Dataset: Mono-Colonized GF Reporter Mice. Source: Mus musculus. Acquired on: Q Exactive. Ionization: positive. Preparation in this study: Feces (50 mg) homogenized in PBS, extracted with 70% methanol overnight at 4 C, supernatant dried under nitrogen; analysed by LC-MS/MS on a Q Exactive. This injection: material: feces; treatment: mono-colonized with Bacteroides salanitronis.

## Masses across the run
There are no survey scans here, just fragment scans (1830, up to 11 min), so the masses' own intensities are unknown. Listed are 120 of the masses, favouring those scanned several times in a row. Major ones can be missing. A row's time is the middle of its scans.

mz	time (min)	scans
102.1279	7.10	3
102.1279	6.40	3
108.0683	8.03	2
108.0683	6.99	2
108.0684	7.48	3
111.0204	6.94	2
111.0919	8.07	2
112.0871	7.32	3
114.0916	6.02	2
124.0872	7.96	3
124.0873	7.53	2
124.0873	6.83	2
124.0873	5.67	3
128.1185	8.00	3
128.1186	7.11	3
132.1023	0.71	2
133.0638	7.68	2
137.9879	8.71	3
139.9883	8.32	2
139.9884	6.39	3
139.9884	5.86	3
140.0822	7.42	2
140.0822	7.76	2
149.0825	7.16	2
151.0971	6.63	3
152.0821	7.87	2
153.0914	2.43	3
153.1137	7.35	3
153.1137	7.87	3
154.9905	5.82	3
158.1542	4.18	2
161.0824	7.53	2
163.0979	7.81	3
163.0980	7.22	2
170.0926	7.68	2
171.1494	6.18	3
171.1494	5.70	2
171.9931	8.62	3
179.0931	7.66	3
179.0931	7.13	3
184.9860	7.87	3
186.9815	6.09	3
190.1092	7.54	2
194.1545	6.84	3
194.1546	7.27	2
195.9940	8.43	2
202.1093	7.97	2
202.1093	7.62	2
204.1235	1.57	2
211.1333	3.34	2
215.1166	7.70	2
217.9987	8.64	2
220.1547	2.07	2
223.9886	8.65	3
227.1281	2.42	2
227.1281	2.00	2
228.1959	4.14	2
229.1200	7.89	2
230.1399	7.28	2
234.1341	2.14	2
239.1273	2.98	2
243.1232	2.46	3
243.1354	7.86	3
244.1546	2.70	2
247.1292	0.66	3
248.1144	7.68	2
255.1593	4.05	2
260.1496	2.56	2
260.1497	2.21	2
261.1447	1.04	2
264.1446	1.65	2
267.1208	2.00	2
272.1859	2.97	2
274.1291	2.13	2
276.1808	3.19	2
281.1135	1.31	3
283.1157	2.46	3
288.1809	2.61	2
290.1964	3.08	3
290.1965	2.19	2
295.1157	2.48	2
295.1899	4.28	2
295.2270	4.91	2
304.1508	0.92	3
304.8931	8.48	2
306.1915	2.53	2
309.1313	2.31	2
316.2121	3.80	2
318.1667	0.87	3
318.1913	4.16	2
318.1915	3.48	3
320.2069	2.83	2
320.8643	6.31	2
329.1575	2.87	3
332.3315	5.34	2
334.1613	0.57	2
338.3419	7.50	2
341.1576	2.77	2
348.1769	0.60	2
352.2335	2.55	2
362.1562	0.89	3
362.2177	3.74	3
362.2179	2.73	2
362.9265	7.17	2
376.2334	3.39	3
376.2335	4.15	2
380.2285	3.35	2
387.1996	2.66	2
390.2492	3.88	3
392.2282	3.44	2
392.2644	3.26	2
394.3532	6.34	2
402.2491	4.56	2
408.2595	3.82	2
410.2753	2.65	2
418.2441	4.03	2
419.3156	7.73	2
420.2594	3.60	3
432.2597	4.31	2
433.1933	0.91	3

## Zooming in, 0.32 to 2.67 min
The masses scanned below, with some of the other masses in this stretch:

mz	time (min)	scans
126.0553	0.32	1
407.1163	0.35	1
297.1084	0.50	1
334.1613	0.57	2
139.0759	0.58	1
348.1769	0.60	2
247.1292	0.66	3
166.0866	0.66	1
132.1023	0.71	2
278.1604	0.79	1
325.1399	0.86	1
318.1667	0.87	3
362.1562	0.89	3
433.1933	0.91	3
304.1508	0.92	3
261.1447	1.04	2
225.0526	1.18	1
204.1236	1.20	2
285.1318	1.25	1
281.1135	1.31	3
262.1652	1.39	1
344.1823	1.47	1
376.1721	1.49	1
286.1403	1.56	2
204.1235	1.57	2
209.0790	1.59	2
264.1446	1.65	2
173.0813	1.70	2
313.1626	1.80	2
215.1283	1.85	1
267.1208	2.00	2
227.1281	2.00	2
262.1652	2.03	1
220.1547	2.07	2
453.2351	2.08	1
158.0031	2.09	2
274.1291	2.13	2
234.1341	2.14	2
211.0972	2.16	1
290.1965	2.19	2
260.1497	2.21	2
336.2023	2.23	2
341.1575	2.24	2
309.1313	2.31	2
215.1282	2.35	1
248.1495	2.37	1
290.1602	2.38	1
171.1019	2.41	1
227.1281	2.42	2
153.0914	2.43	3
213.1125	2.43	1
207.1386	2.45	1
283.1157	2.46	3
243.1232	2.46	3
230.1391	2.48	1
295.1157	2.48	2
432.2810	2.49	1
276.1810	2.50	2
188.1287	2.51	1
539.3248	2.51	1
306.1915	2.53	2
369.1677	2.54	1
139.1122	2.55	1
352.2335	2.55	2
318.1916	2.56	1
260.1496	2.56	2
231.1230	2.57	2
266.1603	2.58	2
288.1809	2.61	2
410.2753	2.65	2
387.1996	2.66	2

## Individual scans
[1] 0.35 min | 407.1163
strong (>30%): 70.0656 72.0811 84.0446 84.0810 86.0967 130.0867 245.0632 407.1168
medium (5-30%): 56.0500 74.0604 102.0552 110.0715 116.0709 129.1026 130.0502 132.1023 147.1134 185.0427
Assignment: Neutral losses: C6H10O5 to 245.0632. Fragments with one fitting formula: 86.0967 C5H12N+, 84.0810 C5H10N+, 84.0446 C4H6NO+, 72.0811 C4H10N+, 70.0656 C4H8N+. Commonly read as 86.0967 (leucine or isoleucine immonium), 84.0810 (lysine or pipecolate immonium), 84.0446 (glutamate or glutamine fragment), though other structures fit. Tentative formulas, best first: C12H19N6O10+, score 0.20.

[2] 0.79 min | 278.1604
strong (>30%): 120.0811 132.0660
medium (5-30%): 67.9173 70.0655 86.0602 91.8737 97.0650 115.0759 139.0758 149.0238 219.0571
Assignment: Ion formula probably C12H24NO6+. This ion alone may not settle the call. Estimated probability 0.76.

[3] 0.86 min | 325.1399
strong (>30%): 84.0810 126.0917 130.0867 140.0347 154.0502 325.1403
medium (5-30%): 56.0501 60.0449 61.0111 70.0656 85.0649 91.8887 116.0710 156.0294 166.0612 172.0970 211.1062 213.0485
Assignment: Ion formula probably C15H21N2O6+. Estimated probability 0.51.

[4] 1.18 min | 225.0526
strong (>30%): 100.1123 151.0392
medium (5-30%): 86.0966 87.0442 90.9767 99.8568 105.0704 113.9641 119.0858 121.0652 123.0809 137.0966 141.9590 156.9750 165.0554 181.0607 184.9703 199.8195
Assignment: Fragments with one fitting formula: 121.0652 C8H9O+, 105.0704 C8H9+, 87.0442 C4H7O2+, 86.0966 C5H12N+. Commonly read as 86.0966 (leucine or isoleucine immonium), though other structures fit.

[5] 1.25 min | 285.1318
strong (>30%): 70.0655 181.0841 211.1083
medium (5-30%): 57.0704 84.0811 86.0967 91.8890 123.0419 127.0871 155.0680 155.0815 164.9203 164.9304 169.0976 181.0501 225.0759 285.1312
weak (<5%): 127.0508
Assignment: Fragments with one fitting formula: 169.0976 C8H13N2O2+, 155.0815 C7H11N2O2+, 127.0871 C6H11N2O+, 86.0967 C5H12N+, 70.0655 C4H8N+. Commonly read as 70.0655 (proline immonium), though other structures fit.

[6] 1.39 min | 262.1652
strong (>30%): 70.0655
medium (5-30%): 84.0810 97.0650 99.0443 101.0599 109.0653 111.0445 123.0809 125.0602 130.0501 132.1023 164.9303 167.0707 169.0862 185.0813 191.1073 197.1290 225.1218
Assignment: C12H24NO5+; most likely C12H23NO5 as [M+H]+. No structure assigned. Estimated probability 0.83.

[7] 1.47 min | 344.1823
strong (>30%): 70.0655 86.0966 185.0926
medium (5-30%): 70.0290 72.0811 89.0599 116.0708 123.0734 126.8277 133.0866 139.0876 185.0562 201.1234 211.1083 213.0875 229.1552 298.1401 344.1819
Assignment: Neutral losses: C2H6O to 298.1401. C15H26N3O6+; most likely C15H25N3O6 as [M+H]+. No structure assigned. Estimated probability 0.95. Class: Carboxylic acids and derivatives.
Possible structures for C15H25N3O6 [M+H]+ (probability): Asp-Leu-Pro, CC(C)CC(NC(=O)C(N)CC(=O)O)C(=O)N1CCCC1C(=O)O (8%); Asp-Ile-Pro, CCC(C)C(NC(=O)C(N)CC(=O)O)C(=O)N1CCCC1C(=O)O (4%); none of these (88%)

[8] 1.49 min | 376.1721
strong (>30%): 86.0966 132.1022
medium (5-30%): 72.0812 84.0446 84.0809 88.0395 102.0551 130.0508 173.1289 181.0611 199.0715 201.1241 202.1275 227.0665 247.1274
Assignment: Tentatively Glu-Asp-Ile, CCC(C)C(NC(=O)C(CC(=O)O)NC(=O)C(N)CCC(=O)O)C(=O)O or a related isomer (C15H25N3O8, [M+H]+). Estimated probability 0.52. Class: Polypeptides.
Possible structures for C15H25N3O8 [M+H]+ (probability): Glu-Asp-Ile, CCC(C)C(NC(=O)C(CC(=O)O)NC(=O)C(N)CCC(=O)O)C(=O)O (28%); Glu-Asp-Leu, CC(C)CC(NC(=O)C(CC(=O)O)NC(=O)C(N)CCC(=O)O)C(=O)O (5%); none of these (67%)

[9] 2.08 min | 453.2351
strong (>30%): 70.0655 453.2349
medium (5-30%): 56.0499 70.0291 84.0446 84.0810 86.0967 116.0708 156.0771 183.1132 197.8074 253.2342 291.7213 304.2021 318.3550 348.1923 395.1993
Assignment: Fragments with one fitting formula: 116.0708 C5H10NO2+, 86.0967 C5H12N+, 84.0810 C5H10N+, 84.0446 C4H6NO+, 70.0655 C4H8N+. Commonly read as 86.0967 (leucine or isoleucine immonium), 84.0810 (lysine or pipecolate immonium), 84.0446 (glutamate or glutamine fragment), though other structures fit. Tentative formulas, best first: C21H33N4O7+, score 0.23.

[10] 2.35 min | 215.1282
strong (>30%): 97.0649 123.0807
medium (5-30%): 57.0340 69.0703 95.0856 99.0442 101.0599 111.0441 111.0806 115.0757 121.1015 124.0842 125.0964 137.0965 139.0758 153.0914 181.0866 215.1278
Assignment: C11H19O4+; most likely C11H18O4 as [M+H]+. No structure assigned. Estimated probability 0.91.

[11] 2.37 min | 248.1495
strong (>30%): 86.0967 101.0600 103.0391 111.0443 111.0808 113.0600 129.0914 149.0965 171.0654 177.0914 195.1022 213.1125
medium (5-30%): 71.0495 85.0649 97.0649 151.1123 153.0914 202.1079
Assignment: Composition C11H22NO5+; not identified further. Estimated probability 1.00.

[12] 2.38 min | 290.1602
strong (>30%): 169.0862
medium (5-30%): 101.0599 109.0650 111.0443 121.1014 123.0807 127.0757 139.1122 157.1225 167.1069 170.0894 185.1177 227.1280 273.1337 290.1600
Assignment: Composition C13H24NO6+; not identified further. Estimated probability 0.99.

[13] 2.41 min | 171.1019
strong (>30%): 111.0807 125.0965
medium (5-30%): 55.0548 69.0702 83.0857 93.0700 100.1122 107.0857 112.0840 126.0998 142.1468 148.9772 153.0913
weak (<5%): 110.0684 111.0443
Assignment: C9H15O3+; most likely C9H14O3 as [M+H]+. No structure assigned. Estimated probability 0.95.

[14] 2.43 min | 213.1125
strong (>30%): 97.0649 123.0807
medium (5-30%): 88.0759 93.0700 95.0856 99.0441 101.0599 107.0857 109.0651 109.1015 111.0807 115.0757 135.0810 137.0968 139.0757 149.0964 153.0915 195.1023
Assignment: Composition C11H17O4+; not identified further. Estimated probability 0.98.

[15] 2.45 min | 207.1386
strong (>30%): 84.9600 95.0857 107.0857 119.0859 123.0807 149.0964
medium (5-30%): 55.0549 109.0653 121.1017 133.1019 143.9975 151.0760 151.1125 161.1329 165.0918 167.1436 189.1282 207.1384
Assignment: Composition C13H19O2+; not identified further. Estimated probability 1.00.

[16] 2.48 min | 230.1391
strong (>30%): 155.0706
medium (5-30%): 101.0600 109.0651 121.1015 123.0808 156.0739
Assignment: Composition C11H20NO4+; not identified further. Estimated probability 1.00.

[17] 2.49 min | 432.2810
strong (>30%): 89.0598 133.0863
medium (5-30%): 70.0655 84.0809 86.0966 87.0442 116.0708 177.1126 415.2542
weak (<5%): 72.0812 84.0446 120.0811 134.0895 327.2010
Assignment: Composition C18H42NO10+; not identified further. Estimated probability 1.00. Class: Organooxygen compounds.

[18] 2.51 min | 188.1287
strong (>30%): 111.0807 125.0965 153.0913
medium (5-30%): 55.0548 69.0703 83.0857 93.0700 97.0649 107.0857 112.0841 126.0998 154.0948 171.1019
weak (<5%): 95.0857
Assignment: Composition C9H18NO3+; not identified further. Estimated probability 1.00. Class: Lactones.

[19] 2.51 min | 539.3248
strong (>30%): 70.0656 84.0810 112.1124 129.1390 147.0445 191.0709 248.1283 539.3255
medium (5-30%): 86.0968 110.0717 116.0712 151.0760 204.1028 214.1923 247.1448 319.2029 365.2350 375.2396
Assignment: C30H43N4O5+; most likely C30H42N4O5 as [M+H]+. No structure assigned. Estimated probability 0.91.

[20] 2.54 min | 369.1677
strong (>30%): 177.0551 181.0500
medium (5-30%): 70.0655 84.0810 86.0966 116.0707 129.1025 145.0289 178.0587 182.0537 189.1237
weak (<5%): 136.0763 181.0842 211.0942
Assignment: C17H25N2O7+; most likely C17H24N2O7 as [M+H]+. No structure assigned. A better scan would help confirm this. Estimated probability 0.74.
Possible structures for C17H24N2O7 [M+H]+ (probability): COc1cc(C(=O)NCCCCC(NC(C)=O)C(=O)O)cc(OC)c1O (in silico) (15%); none of these (85%)

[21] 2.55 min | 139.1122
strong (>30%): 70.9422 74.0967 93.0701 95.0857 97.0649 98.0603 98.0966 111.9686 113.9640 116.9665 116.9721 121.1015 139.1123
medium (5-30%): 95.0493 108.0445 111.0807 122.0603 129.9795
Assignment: Neutral losses: H2O to 121.1015, C2H4 to 111.0807, C3H6 to 97.0649, C2H6O to 93.0701. Fragments with one fitting formula: 121.1015 C9H13+, 98.0966 C6H12N+, 97.0649 C6H9O+, 95.0857 C7H11+, 93.0701 C7H9+.

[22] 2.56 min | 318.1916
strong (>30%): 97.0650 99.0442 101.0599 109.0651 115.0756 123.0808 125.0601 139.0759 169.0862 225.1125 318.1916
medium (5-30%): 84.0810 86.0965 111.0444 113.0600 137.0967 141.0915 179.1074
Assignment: Composition C15H28NO6+; not identified further. Estimated probability 0.94.

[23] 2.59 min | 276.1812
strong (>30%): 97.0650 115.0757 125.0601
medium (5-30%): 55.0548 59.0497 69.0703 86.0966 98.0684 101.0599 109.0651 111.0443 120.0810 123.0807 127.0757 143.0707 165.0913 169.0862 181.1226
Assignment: C13H26NO5+; most likely C13H22O5 as [M+NH4]+. No structure assigned. Estimated probability 0.92.

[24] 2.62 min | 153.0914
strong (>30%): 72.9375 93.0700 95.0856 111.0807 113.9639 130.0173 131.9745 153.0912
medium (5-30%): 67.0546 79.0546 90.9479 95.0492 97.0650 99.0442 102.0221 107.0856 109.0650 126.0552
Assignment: This mass peaks at the same time as that of scan 13, and together they fit one molecule, C9H14O3, as [M+H]+ there and [M+H-H2O]+ here. That would make the ion C9H13O2+.

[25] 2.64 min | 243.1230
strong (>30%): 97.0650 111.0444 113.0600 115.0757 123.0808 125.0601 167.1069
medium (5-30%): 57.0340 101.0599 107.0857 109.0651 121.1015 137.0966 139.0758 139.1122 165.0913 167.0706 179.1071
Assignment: Composition C12H19O5+; not identified further. Estimated probability 1.00.

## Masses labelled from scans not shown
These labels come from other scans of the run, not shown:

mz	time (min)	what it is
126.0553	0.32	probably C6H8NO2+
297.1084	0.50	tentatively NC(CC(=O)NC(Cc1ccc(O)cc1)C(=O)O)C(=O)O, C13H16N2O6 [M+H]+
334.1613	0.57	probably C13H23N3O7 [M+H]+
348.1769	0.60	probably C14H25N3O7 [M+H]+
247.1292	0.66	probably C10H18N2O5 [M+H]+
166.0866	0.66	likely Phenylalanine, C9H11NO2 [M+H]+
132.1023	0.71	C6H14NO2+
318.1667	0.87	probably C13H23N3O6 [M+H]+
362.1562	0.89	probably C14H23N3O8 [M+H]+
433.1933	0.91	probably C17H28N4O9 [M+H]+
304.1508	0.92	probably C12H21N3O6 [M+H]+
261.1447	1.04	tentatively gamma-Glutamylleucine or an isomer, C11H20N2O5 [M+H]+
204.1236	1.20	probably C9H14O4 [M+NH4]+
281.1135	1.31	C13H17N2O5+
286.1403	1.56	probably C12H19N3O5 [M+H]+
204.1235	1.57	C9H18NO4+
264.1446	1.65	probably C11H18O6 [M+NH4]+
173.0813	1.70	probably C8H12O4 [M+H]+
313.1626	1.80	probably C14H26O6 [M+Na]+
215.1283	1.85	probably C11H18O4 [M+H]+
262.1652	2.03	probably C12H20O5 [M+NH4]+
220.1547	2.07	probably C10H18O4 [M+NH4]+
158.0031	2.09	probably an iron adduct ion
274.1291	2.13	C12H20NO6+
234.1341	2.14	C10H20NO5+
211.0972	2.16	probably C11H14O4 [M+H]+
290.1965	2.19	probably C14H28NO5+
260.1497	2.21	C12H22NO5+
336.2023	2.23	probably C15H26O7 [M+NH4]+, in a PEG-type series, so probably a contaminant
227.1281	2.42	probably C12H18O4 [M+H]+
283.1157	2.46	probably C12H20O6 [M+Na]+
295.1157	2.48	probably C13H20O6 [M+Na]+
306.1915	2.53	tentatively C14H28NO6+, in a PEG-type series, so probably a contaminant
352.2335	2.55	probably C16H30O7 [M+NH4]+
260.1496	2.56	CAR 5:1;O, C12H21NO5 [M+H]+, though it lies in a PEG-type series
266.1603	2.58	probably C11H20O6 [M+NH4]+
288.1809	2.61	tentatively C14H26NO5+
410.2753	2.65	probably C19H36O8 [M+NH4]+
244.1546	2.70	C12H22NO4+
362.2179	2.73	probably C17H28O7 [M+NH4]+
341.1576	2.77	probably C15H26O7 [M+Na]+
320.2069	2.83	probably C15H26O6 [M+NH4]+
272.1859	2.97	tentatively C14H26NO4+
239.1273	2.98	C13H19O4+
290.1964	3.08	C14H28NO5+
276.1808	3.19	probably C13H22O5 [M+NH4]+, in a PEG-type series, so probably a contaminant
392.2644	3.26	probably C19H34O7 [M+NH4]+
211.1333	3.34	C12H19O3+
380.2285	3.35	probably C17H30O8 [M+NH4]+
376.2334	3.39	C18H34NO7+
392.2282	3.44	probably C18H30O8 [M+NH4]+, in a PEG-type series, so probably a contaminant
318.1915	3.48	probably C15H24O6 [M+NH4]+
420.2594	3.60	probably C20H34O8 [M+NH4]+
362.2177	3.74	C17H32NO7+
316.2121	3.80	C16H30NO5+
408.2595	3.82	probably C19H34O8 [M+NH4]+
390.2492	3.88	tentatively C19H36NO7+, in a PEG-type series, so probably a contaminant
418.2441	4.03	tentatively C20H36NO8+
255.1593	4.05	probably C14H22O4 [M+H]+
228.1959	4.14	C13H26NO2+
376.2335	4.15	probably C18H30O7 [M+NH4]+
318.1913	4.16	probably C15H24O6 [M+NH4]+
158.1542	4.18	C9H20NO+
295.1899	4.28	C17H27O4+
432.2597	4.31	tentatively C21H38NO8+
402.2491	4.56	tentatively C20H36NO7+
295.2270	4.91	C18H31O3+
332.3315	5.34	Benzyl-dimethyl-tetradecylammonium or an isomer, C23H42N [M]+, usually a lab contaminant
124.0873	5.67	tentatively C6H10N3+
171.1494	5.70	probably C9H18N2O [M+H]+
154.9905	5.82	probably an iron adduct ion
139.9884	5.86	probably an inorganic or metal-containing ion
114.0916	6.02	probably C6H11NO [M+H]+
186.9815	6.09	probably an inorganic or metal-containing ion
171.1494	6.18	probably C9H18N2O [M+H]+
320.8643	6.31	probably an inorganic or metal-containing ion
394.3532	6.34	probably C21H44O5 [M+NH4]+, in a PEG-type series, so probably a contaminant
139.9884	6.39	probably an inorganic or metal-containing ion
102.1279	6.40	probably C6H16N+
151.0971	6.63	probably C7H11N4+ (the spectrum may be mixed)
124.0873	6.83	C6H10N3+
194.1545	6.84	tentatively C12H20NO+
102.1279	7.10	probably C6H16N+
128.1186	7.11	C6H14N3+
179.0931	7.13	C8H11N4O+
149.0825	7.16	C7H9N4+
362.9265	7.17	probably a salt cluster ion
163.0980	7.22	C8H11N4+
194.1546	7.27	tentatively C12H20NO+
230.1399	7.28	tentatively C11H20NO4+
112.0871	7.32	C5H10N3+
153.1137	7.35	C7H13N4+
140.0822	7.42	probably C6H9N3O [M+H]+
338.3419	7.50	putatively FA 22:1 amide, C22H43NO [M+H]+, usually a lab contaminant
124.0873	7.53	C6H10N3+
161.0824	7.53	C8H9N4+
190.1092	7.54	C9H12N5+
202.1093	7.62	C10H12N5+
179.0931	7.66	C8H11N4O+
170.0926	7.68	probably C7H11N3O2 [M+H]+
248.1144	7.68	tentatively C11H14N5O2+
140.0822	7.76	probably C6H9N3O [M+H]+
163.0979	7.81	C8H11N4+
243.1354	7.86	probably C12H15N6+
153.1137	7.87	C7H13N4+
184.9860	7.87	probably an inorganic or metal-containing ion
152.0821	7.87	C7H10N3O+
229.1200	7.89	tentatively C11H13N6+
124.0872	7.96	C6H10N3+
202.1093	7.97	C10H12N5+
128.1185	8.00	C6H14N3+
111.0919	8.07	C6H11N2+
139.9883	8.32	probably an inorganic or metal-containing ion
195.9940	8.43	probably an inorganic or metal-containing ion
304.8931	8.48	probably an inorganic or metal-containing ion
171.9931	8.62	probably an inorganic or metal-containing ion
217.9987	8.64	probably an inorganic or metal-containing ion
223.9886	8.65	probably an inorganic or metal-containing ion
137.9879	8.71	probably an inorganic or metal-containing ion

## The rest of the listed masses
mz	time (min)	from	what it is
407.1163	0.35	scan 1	unlabelled
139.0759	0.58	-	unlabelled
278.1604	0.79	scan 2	tentatively C12H24NO6+
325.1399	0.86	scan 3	tentatively C15H21N2O6+
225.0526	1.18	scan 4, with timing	probably [M+K]+ of the molecule that gives 204.1236 (C9H14O4)
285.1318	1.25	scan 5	unlabelled
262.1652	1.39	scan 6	probably C12H23NO5 [M+H]+
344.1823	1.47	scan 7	probably C15H25N3O6 [M+H]+
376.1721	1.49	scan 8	tentatively Glu-Asp-Ile or an isomer, C15H25N3O8 [M+H]+
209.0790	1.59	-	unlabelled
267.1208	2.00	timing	probably [M+Na]+ of the molecule that gives 262.1652 (C12H20O5)
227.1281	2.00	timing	probably [M+H-H2O]+ of the molecule that gives 262.1652 (C12H20O5)
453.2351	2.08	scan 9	unlabelled
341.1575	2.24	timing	probably [M+Na]+ of the molecule that gives 336.2023 (C15H26O7), in a PEG-type series, so probably a contaminant
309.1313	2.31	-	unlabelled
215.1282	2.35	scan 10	probably C11H18O4 [M+H]+
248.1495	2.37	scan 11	C11H22NO5+, in a PEG-type series, so probably a contaminant
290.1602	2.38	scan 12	C13H24NO6+
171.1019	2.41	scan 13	probably C9H14O3 [M+H]+
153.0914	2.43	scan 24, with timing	probably [M+H-H2O]+ of the molecule that gives 171.1019 (C9H14O3)
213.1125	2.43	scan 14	C11H17O4+
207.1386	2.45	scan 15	C13H19O2+
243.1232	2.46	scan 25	C12H19O5+
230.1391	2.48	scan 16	C11H20NO4+
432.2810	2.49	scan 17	C18H42NO10+
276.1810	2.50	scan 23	probably C13H22O5 [M+NH4]+
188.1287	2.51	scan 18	C9H18NO3+
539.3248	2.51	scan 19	probably C30H42N4O5 [M+H]+
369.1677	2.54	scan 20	probably C17H24N2O7 [M+H]+
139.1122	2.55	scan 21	unlabelled
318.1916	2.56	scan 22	C15H28NO6+
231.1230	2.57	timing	probably [M+H-H2O]+ of the molecule that gives 266.1603 (C11H20O6)
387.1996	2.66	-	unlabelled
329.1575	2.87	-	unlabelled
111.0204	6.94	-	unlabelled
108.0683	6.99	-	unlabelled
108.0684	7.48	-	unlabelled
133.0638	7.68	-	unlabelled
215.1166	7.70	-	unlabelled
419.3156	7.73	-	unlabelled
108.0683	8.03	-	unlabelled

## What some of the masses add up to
- At 1.20 min, 2 masses probably come from one molecule, C9H14O4: 204.1236 [M+NH4]+ and 225.0526 [M+K]+.
- At 2.03 min, 3 masses probably come from one molecule, C12H20O5: 262.1652 [M+NH4]+, 267.1208 [M+Na]+ and 227.1281 [M+H-H2O]+.
- At 2.23 min, 2 masses probably come from one molecule, C15H26O7, in a PEG-type series, so probably a contaminant: 336.2023 [M+NH4]+ and 341.1575 [M+Na]+.
- At 2.41 min, 2 masses probably come from one molecule, C9H14O3: 171.1019 [M+H]+ and 153.0914 [M+H-H2O]+.
- At 2.58 min, 2 masses probably come from one molecule, C11H20O6: 266.1603 [M+NH4]+ and 231.1230 [M+H-H2O]+.